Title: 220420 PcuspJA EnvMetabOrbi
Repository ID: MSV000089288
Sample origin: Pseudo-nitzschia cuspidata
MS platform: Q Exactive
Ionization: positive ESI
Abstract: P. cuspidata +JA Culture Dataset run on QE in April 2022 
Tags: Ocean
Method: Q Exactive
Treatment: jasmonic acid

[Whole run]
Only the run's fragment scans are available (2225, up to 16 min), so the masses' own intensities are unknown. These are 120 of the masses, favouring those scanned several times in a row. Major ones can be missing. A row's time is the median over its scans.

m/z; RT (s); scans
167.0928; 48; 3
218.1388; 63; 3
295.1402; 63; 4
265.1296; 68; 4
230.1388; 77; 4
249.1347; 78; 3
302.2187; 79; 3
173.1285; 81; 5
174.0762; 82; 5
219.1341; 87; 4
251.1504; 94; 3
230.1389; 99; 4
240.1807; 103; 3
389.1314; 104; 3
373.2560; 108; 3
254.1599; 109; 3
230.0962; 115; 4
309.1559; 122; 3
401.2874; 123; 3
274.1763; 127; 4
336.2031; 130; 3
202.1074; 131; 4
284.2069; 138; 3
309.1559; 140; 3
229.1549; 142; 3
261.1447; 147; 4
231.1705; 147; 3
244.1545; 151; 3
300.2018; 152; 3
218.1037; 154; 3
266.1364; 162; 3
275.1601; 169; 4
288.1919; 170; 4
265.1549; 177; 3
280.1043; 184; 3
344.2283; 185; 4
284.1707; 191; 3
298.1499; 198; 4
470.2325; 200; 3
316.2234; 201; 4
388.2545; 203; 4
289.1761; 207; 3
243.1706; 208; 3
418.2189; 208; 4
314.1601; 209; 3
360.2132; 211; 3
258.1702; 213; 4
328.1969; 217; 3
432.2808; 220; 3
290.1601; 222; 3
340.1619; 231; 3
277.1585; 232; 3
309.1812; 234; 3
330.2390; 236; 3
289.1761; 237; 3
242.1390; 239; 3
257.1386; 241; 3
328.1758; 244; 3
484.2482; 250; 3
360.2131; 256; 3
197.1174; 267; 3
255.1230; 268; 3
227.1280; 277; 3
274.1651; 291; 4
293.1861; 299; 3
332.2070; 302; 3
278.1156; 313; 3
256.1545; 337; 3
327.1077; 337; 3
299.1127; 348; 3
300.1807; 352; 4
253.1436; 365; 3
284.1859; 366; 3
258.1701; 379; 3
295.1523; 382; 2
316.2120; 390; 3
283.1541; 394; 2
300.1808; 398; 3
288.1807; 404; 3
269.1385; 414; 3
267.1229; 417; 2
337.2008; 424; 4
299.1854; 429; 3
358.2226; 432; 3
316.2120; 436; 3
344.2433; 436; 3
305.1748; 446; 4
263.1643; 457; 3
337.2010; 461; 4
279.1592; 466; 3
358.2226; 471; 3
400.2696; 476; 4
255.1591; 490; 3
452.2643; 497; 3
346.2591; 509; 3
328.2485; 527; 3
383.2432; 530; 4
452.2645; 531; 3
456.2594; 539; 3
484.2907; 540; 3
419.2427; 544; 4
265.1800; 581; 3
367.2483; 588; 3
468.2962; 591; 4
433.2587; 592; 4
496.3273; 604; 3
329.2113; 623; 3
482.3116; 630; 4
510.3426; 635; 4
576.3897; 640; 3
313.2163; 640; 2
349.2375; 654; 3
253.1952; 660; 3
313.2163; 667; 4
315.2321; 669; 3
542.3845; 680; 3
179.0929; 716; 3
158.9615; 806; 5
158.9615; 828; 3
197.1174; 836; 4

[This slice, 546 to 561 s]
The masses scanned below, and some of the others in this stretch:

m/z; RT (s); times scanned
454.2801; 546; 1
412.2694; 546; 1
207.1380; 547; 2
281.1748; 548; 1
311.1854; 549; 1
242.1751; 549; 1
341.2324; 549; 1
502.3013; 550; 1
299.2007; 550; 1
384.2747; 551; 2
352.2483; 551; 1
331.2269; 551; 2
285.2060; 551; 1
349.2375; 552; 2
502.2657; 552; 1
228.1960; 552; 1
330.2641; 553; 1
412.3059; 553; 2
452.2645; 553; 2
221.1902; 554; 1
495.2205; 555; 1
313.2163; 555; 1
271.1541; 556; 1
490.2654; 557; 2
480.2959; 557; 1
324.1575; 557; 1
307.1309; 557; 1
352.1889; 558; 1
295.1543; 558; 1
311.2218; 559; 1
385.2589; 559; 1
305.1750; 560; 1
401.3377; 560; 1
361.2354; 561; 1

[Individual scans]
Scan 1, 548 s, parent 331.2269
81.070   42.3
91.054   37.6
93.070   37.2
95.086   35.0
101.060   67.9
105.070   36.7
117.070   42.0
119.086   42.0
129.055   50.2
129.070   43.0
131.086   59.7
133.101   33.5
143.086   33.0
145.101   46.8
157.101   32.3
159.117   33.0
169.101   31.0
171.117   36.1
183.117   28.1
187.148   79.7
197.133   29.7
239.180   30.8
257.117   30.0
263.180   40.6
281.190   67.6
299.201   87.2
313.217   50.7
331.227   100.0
Composition C21H31O3+; not identified further.
Assigned peaks: 81.070: C6H9+; 91.054: C7H7+; 93.070: C7H9+; 95.086: C7H11+; 101.060: C5H9O2+; 105.070: C8H9+; 117.070: C9H9+; 119.086: C9H11+; 129.055: C6H9O3+; 129.070: C10H9+; 143.086: C11H11+ (loss of C10H20O3); 145.101: C11H13+ (loss of C10H18O3); 157.101: C12H13+ (loss of C9H18O3); 159.117: C12H15+ (loss of C9H16O3); 169.101: C13H13+ (loss of C8H18O3); 171.117: C13H15+ (loss of C8H16O3); 183.117: C14H15+ (loss of C7H16O3); 187.148: C14H19+ (loss of C7H12O3); 197.133: C15H17+ (loss of C6H14O3); 239.180: C18H23+ (loss of C3H8O3); 263.180: C20H23+; 281.190: C20H25O+; 299.201: C20H27O2+ (loss of CH4O); 313.217: C21H29O2+ (loss of H2O); 331.227: C21H31O3+ precursor

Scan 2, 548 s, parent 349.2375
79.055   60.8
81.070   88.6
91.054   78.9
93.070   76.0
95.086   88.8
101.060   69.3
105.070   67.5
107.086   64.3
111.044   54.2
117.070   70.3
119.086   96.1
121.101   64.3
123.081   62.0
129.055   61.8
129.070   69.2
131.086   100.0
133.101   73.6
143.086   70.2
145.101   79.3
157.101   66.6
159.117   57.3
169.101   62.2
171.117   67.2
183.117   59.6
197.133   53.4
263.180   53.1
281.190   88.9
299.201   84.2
Composition C21H33O4+; not identified further.
Assigned peaks: 79.055: C6H7+; 81.070: C6H9+; 91.054: C7H7+; 93.070: C7H9+; 95.086: C7H11+; 101.060: C5H9O2+; 105.070: C8H9+; 107.086: C8H11+; 111.044: C6H7O2+; 117.070: C9H9+; 119.086: C9H11+; 129.055: C6H9O3+; 129.070: C10H9+; 143.086: C11H11+; 145.101: C11H13+; 157.101: C12H13+ (loss of C9H20O4); 159.117: C12H15+ (loss of C9H18O4); 169.101: C13H13+; 171.117: C13H15+ (loss of C8H18O4); 183.117: C14H15+; 263.180: C20H23+; 281.190: C20H25O+; 299.201: C20H27O2+

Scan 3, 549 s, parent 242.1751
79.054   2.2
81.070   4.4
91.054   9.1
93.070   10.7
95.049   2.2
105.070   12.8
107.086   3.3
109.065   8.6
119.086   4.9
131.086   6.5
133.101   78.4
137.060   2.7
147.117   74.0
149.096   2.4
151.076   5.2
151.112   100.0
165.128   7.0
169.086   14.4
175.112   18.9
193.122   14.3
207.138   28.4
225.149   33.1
Composition C13H24NO3+; not identified further.
Assigned peaks: 81.070: C6H9+ (loss of C7H15NO3); 91.054: C7H7+; 93.070: C7H9+ (loss of C6H15NO3); 105.070: C8H9+; 109.065: C7H9O+ (loss of C6H15NO2); 119.086: C9H11+; 147.117: C11H15+; 151.112: C10H15O+ (loss of C3H9NO2); 165.128: C11H17O+ (loss of C2H7NO2); 169.086: C9H13O3+ (loss of C4H11N); 175.112: C12H15O+; 193.122: C12H17O2+; 207.138: C13H19O2+ (loss of H2O + NH3); 225.149: C13H21O3+ (loss of NH3)

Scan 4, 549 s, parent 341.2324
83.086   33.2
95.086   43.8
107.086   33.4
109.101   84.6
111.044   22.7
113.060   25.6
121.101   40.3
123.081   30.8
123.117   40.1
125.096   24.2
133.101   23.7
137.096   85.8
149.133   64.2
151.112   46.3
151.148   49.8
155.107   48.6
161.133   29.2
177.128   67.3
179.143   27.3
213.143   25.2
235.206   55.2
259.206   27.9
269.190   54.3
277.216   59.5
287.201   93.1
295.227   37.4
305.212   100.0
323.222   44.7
Composition C19H33O5+; not identified further.
Assigned peaks: 83.086: C6H11+; 95.086: C7H11+; 107.086: C8H11+; 109.101: C8H13+; 111.044: C6H7O2+; 113.060: C6H9O2+; 123.117: C9H15+; 125.096: C8H13O+; 137.096: C9H13O+; 149.133: C11H17+ (loss of C8H16O5); 151.112: C10H15O+ (loss of C9H18O4); 151.148: C11H19+ (loss of C8H14O5); 155.107: C9H15O2+ (loss of C10H18O3); 161.133: C12H17+ (loss of C7H16O5); 177.128: C12H17O+ (loss of C7H16O4); 179.143: C12H19O+ (loss of C7H14O4); 235.206: C16H27O+ (loss of C3H6O4); 259.206: C18H27O+; 269.190: C19H25O+; 277.216: C18H29O2+ (loss of CH2O2 + H2O); 287.201: C19H27O2+ (loss of 3 H2O); 295.227: C18H31O3+ (loss of CH2O2); 305.212: C19H29O3+ (loss of 2 H2O); 323.222: C19H31O4+ (loss of H2O)

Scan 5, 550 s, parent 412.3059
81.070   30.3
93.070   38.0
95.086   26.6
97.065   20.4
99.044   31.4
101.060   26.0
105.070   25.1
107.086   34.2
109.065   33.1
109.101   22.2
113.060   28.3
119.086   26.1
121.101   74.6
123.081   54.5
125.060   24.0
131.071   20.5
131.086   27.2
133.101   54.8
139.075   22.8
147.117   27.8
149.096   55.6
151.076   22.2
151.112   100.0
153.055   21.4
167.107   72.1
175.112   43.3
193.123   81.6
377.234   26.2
Likely formula C23H38O5 ([M+NH4]+, ion C23H42NO5+).
Assigned peaks: 81.070: C6H9+; 93.070: C7H9+; 95.086: C7H11+; 97.065: C6H9O+; 99.044: C5H7O2+; 101.060: C5H9O2+; 105.070: C8H9+; 107.086: C8H11+; 109.065: C7H9O+; 109.101: C8H13+; 113.060: C6H9O2+; 119.086: C9H11+; 125.060: C7H9O2+; 131.071: C6H11O3+; 139.075: C8H11O2+; 147.117: C11H15+; 149.096: C10H13O+; 151.076: C9H11O2+; 151.112: C10H15O+; 153.055: C8H9O3+; 167.107: C10H15O2+; 175.112: C12H15O+; 193.123: C12H17O2+

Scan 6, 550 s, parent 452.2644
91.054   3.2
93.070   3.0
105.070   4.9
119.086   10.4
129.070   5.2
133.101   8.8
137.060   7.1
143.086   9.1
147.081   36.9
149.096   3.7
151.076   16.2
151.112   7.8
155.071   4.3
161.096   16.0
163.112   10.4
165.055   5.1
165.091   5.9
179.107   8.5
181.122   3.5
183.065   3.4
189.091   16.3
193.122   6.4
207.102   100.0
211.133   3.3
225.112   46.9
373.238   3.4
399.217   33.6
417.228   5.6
Likely formula C24H34O7 ([M+NH4]+, ion C24H38NO7+).
Assigned peaks: 105.070: C8H9+; 119.086: C9H11+; 129.070: C10H9+; 137.060: C8H9O2+; 143.086: C11H11+; 147.081: C10H11O+; 151.076: C9H11O2+; 151.112: C10H15O+; 155.071: C8H11O3+; 161.096: C11H13O+; 163.112: C11H15O+; 165.055: C9H9O3+; 165.091: C10H13O2+; 179.107: C11H15O2+; 189.091: C12H13O2+; 193.122: C12H17O2+; 207.102: C12H15O3+; 225.112: C12H17O4+; 399.217: C24H31O5+ (loss of 2 H2O + NH3); 417.228: C24H33O6+ (loss of H2O + NH3)

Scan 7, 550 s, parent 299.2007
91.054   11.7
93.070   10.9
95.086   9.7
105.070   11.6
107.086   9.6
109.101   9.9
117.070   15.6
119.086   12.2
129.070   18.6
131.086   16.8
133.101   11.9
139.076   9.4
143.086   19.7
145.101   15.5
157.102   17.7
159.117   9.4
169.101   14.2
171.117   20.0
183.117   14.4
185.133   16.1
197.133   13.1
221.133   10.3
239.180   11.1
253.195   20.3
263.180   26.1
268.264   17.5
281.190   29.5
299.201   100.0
Composition C20H27O2+; not identified further.
Assigned peaks: 91.054: C7H7+; 93.070: C7H9+; 95.086: C7H11+; 105.070: C8H9+ (loss of C12H18O2); 107.086: C8H11+ (loss of C12H16O2); 109.101: C8H13+ (loss of C12H14O2); 117.070: C9H9+ (loss of C11H18O2); 119.086: C9H11+ (loss of C11H16O2); 129.070: C10H9+ (loss of C10H18O2); 139.076: C8H11O2+ (loss of C12H16); 143.086: C11H11+ (loss of C9H16O2); 145.101: C11H13+ (loss of C9H14O2); 157.102: C12H13+ (loss of C8H14O2); 159.117: C12H15+ (loss of C8H12O2); 169.101: C13H13+ (loss of C7H14O2); 171.117: C13H15+ (loss of C7H12O2); 183.117: C14H15+ (loss of C6H12O2); 185.133: C14H17+ (loss of C6H10O2); 197.133: C15H17+ (loss of C5H10O2); 221.133: C17H17+; 239.180: C18H23+ (loss of C2H4O2); 253.195: C19H25+ (loss of CH2O2); 263.180: C20H23+ (loss of 2 H2O); 281.190: C20H25O+ (loss of H2O); 299.201: C20H27O2+ precursor

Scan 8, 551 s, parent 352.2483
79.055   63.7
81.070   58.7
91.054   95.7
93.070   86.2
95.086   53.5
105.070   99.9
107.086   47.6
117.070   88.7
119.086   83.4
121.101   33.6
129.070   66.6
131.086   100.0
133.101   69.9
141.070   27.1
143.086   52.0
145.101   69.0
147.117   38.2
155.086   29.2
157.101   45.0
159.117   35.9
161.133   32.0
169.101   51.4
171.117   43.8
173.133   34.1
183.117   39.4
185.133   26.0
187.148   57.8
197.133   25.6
Likely formula C20H30O4 ([M+NH4]+, ion C20H34NO4+).
Assigned peaks: 79.055: C6H7+; 81.070: C6H9+; 91.054: C7H7+; 93.070: C7H9+; 95.086: C7H11+; 105.070: C8H9+; 107.086: C8H11+; 117.070: C9H9+; 119.086: C9H11+; 129.070: C10H9+; 141.070: C11H9+; 143.086: C11H11+; 145.101: C11H13+; 147.117: C11H15+; 155.086: C12H11+; 157.101: C12H13+; 159.117: C12H15+ (loss of C8H19NO4); 161.133: C12H17+ (loss of C8H17NO4); 169.101: C13H13+; 171.117: C13H15+; 173.133: C13H17+ (loss of C7H17NO4); 183.117: C14H15+; 185.133: C14H17+; 187.148: C14H19+ (loss of C6H15NO4)

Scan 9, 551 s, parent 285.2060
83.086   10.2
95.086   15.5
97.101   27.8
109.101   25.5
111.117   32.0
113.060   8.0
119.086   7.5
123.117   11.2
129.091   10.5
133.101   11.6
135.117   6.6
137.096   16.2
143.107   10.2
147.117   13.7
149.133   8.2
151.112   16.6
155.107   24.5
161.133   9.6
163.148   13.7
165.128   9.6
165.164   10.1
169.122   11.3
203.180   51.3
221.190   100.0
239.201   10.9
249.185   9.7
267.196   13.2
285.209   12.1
Composition C16H29O4+; not identified further.
Assigned peaks: 83.086: C6H11+; 95.086: C7H11+ (loss of C9H18O4); 97.101: C7H13+ (loss of C9H16O4); 109.101: C8H13+ (loss of C8H16O4); 111.117: C8H15+ (loss of C8H14O4); 113.060: C6H9O2+ (loss of C10H20O2); 119.086: C9H11+; 123.117: C9H15+ (loss of C7H14O4); 129.091: C7H13O2+ (loss of C9H16O2); 135.117: C10H15+ (loss of C6H14O4); 137.096: C9H13O+ (loss of C7H16O3); 143.107: C8H15O2+ (loss of C8H14O2); 147.117: C11H15+; 149.133: C11H17+ (loss of C5H12O4); 151.112: C10H15O+ (loss of C6H14O3); 155.107: C9H15O2+ (loss of C7H14O2); 163.148: C12H19+ (loss of C4H10O4); 165.128: C11H17O+ (loss of C5H12O3); 165.164: C12H21+ (loss of C4H8O4); 169.122: C10H17O2+ (loss of C6H12O2); 203.180: C15H23+; 221.190: C15H25O+ (loss of CH2O2 + H2O); 239.201: C15H27O2+ (loss of CH2O2); 249.185: C16H25O2+ (loss of 2 H2O); 267.196: C16H27O3+ (loss of H2O); 285.209: C16H29O4+ precursor

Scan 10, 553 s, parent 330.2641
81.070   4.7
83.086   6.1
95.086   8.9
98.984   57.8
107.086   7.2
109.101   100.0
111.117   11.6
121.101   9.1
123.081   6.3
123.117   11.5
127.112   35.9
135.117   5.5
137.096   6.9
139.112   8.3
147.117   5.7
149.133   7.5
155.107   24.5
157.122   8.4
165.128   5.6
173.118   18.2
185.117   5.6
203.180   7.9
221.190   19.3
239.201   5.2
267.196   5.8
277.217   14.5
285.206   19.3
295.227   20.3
Likely formula C18H32O4 ([M+NH4]+, ion C18H36NO4+).
Assigned peaks: 81.070: C6H9+; 83.086: C6H11+; 95.086: C7H11+; 107.086: C8H11+; 109.101: C8H13+; 111.117: C8H15+; 123.117: C9H15+; 127.112: C8H15O+; 135.117: C10H15+; 137.096: C9H13O+; 139.112: C9H15O+ (loss of C9H21NO3); 147.117: C11H15+; 149.133: C11H17+; 155.107: C9H15O2+ (loss of C9H21NO2); 157.122: C9H17O2+ (loss of C9H19NO2); 165.128: C11H17O+; 173.118: C9H17O3+ (loss of C9H19NO); 185.117: C10H17O3+ (loss of C8H19NO); 203.180: C15H23+; 221.190: C15H25O+; 239.201: C15H27O2+ (loss of C3H9NO2); 267.196: C16H27O3+; 277.217: C18H29O2+ (loss of 2 H2O + NH3); 285.206: C16H29O4+ (loss of C2H7N); 295.227: C18H31O3+ (loss of H2O + NH3)

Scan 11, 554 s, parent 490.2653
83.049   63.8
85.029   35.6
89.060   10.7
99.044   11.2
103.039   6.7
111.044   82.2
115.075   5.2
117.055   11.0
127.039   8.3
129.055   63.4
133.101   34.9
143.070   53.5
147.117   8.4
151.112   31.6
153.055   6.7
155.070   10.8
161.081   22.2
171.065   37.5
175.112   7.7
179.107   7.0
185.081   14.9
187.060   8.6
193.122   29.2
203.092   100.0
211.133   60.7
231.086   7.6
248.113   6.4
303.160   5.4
Likely formula C23H36O10 ([M+NH4]+, ion C23H40NO10+).
Assigned peaks: 83.049: C5H7O+; 85.029: C4H5O2+; 89.060: C4H9O2+; 99.044: C5H7O2+; 103.039: C4H7O3+; 111.044: C6H7O2+; 115.075: C6H11O2+; 117.055: C5H9O3+; 127.039: C6H7O3+; 129.055: C6H9O3+; 143.070: C7H11O3+; 147.117: C11H15+; 151.112: C10H15O+; 153.055: C8H9O3+; 155.070: C8H11O3+; 161.081: C7H13O4+; 171.065: C8H11O4+; 175.112: C12H15O+; 179.107: C11H15O2+; 185.081: C9H13O4+; 187.060: C8H11O5+; 193.122: C12H17O2+; 203.092: C9H15O5+; 211.133: C12H19O3+; 231.086: C10H15O6+; 248.113: C10H18NO6+

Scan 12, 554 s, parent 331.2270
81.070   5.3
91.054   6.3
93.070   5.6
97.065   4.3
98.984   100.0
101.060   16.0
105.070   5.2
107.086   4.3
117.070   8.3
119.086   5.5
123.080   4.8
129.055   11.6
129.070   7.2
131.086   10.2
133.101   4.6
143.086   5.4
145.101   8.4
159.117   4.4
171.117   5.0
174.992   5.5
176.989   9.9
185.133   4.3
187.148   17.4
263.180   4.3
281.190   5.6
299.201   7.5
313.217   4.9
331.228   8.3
Composition C21H31O3+; not identified further. Some main peaks are unassigned, so the spectrum may be mixed.

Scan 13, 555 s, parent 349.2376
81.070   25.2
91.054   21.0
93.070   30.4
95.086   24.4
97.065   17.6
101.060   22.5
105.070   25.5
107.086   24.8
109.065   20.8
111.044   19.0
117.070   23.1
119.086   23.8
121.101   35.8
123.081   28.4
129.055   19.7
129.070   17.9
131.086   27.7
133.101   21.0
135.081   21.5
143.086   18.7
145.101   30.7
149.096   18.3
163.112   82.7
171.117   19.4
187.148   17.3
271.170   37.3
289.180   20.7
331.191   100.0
Composition C21H33O4+; not identified further.
Assigned peaks: 81.070: C6H9+; 91.054: C7H7+; 93.070: C7H9+; 95.086: C7H11+; 97.065: C6H9O+; 101.060: C5H9O2+; 105.070: C8H9+; 107.086: C8H11+; 109.065: C7H9O+; 111.044: C6H7O2+; 117.070: C9H9+; 119.086: C9H11+; 129.055: C6H9O3+; 129.070: C10H9+; 135.081: C9H11O+; 143.086: C11H11+; 145.101: C11H13+; 149.096: C10H13O+; 163.112: C11H15O+ (loss of C10H18O3); 171.117: C13H15+ (loss of C8H18O4); 187.148: C14H19+ (loss of C7H14O4); 271.170: C18H23O2+; 289.180: C18H25O3+ (loss of C3H8O)

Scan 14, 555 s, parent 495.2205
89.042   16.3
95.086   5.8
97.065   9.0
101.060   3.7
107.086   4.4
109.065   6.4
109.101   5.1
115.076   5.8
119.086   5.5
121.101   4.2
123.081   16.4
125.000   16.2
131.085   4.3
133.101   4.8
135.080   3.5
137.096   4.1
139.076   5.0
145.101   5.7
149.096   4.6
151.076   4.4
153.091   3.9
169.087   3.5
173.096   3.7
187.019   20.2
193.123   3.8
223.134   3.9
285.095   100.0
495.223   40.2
Comes out with scan 11, and the two masses fit one molecule, C23H36O10, as [M+NH4]+ there and [M+Na]+ here. So this ion is probably C23H36NaO10+.
Assigned peaks: 95.086: C7H11+; 97.065: C6H9O+; 107.086: C8H11+; 109.065: C7H9O+; 109.101: C8H13+; 115.076: C6H11O2+; 119.086: C9H11+; 137.096: C9H13O+; 139.076: C8H11O2+; 145.101: C11H13+; 149.096: C10H13O+; 151.076: C9H11O2+; 285.095: C11H18NaO7+; 495.223: C23H36NaO10+ precursor

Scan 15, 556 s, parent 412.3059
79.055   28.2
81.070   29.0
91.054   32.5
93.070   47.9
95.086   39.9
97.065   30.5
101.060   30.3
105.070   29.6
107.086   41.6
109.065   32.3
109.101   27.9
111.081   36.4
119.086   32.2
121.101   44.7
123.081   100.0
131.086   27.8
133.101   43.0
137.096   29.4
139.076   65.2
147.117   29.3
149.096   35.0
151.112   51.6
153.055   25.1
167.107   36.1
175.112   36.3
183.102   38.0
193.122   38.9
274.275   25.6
Composition C23H42NO5+; not identified further.
Assigned peaks: 79.055: C6H7+; 81.070: C6H9+; 91.054: C7H7+; 93.070: C7H9+; 95.086: C7H11+; 97.065: C6H9O+; 101.060: C5H9O2+; 105.070: C8H9+; 107.086: C8H11+; 109.065: C7H9O+; 109.101: C8H13+; 111.081: C7H11O+; 119.086: C9H11+; 137.096: C9H13O+; 139.076: C8H11O2+; 147.117: C11H15+; 149.096: C10H13O+; 151.112: C10H15O+; 153.055: C8H9O3+; 167.107: C10H15O2+; 175.112: C12H15O+; 183.102: C10H15O3+; 193.122: C12H17O2+; 274.275: C16H36NO2+ (loss of C7H6O3)

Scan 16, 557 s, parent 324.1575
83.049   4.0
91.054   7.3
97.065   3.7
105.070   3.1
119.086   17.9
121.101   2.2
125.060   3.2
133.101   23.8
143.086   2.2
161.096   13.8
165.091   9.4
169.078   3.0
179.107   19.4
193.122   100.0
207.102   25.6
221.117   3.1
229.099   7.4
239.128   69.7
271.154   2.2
Composition C14H27ClNO5+; not identified further.
Assigned peaks: 91.054: C7H7+; 119.086: C9H11+; 161.096: C11H13O+; 165.091: C10H13O2+; 179.107: C11H15O2+; 193.122: C12H17O2+; 229.099: C12H18ClO2+

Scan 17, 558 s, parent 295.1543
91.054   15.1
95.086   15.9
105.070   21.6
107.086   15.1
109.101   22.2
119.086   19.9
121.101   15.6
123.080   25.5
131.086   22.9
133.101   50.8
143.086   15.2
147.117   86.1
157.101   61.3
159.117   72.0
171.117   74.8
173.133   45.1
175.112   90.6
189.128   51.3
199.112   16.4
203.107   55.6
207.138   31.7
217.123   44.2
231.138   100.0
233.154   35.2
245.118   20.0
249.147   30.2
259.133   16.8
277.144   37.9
Likely formula C16H22O5 ([M+H]+, ion C16H23O5+).
Assigned peaks: 91.054: C7H7+; 95.086: C7H11+; 105.070: C8H9+ (loss of C8H14O5); 107.086: C8H11+ (loss of C8H12O5); 109.101: C8H13+ (loss of C8H10O5); 119.086: C9H11+ (loss of C7H12O5); 143.086: C11H11+ (loss of C5H12O5); 147.117: C11H15+ (loss of C5H8O5); 157.101: C12H13+ (loss of C4H10O5); 159.117: C12H15+ (loss of C4H8O5); 171.117: C13H15+ (loss of C3H8O5); 173.133: C13H17+ (loss of C3H6O5); 175.112: C12H15O+ (loss of C4H8O4); 189.128: C13H17O+ (loss of C3H6O4); 199.112: C14H15O+; 203.107: C13H15O2+ (loss of C3H8O3); 207.138: C13H19O2+ (loss of C3H4O3); 217.123: C14H17O2+ (loss of C2H6O3); 231.138: C15H19O2+ (loss of CH2O2 + H2O); 233.154: C15H21O2+ (loss of CH2O3); 245.118: C15H17O3+; 259.133: C16H19O3+ (loss of 2 H2O); 277.144: C16H21O4+ (loss of H2O)

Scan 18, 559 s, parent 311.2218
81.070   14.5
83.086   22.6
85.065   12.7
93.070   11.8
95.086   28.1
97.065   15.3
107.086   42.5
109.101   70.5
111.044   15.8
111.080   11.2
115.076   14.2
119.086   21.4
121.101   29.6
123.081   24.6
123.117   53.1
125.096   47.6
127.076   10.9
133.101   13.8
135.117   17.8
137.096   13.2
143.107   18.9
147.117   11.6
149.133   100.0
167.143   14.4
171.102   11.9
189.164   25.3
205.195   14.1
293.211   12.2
Composition C18H31O4+; not identified further.
Assigned peaks: 81.070: C6H9+; 83.086: C6H11+; 85.065: C5H9O+; 93.070: C7H9+; 95.086: C7H11+; 97.065: C6H9O+; 107.086: C8H11+; 109.101: C8H13+; 111.044: C6H7O2+; 111.080: C7H11O+; 115.076: C6H11O2+ (loss of C12H20O2); 119.086: C9H11+ (loss of C9H20O4); 123.117: C9H15+ (loss of C9H16O4); 125.096: C8H13O+ (loss of C10H18O3); 127.076: C7H11O2+ (loss of C11H20O2); 135.117: C10H15+ (loss of C8H16O4); 137.096: C9H13O+ (loss of C9H18O3); 143.107: C8H15O2+ (loss of C10H16O2); 147.117: C11H15+ (loss of C7H16O4); 149.133: C11H17+ (loss of C7H14O4); 167.143: C11H19O+ (loss of C7H12O3); 171.102: C9H15O3+ (loss of C9H16O); 189.164: C14H21+ (loss of C4H10O4); 205.195: C15H25+ (loss of C3H6O4); 293.211: C18H29O3+ (loss of H2O)

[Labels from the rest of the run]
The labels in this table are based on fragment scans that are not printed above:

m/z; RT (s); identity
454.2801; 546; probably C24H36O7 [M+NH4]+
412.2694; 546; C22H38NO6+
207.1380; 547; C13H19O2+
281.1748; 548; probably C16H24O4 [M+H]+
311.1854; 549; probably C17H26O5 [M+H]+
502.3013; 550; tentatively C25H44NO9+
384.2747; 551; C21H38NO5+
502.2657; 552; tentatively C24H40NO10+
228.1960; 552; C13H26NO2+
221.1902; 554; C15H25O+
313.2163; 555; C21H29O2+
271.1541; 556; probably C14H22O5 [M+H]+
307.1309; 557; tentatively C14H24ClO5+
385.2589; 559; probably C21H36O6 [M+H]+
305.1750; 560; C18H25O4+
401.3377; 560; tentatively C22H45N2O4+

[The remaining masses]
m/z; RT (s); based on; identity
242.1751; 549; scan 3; C13H24NO3+
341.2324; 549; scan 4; C19H33O5+
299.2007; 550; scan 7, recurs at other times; C20H27O2+ (perhaps background, or a peak's tail)
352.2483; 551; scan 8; probably C20H30O4 [M+NH4]+
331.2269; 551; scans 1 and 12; C21H31O3+
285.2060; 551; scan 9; C16H29O4+
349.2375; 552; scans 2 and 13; C21H33O4+
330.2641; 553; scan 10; probably C18H32O4 [M+NH4]+
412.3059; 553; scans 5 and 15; probably C23H38O5 [M+NH4]+
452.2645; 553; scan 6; probably C24H34O7 [M+NH4]+
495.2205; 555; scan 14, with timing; probably [M+Na]+ of the molecule that gives 490.2654 (C23H36O10)
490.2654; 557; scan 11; probably C23H36O10 [M+NH4]+
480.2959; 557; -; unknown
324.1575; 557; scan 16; C14H27ClNO5+
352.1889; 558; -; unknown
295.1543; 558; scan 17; probably C16H22O5 [M+H]+
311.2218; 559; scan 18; C18H31O4+
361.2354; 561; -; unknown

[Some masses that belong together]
- At 557 s, 2 masses probably come from one molecule, C23H36O10: 490.2654 [M+NH4]+ and 495.2205 [M+Na]+.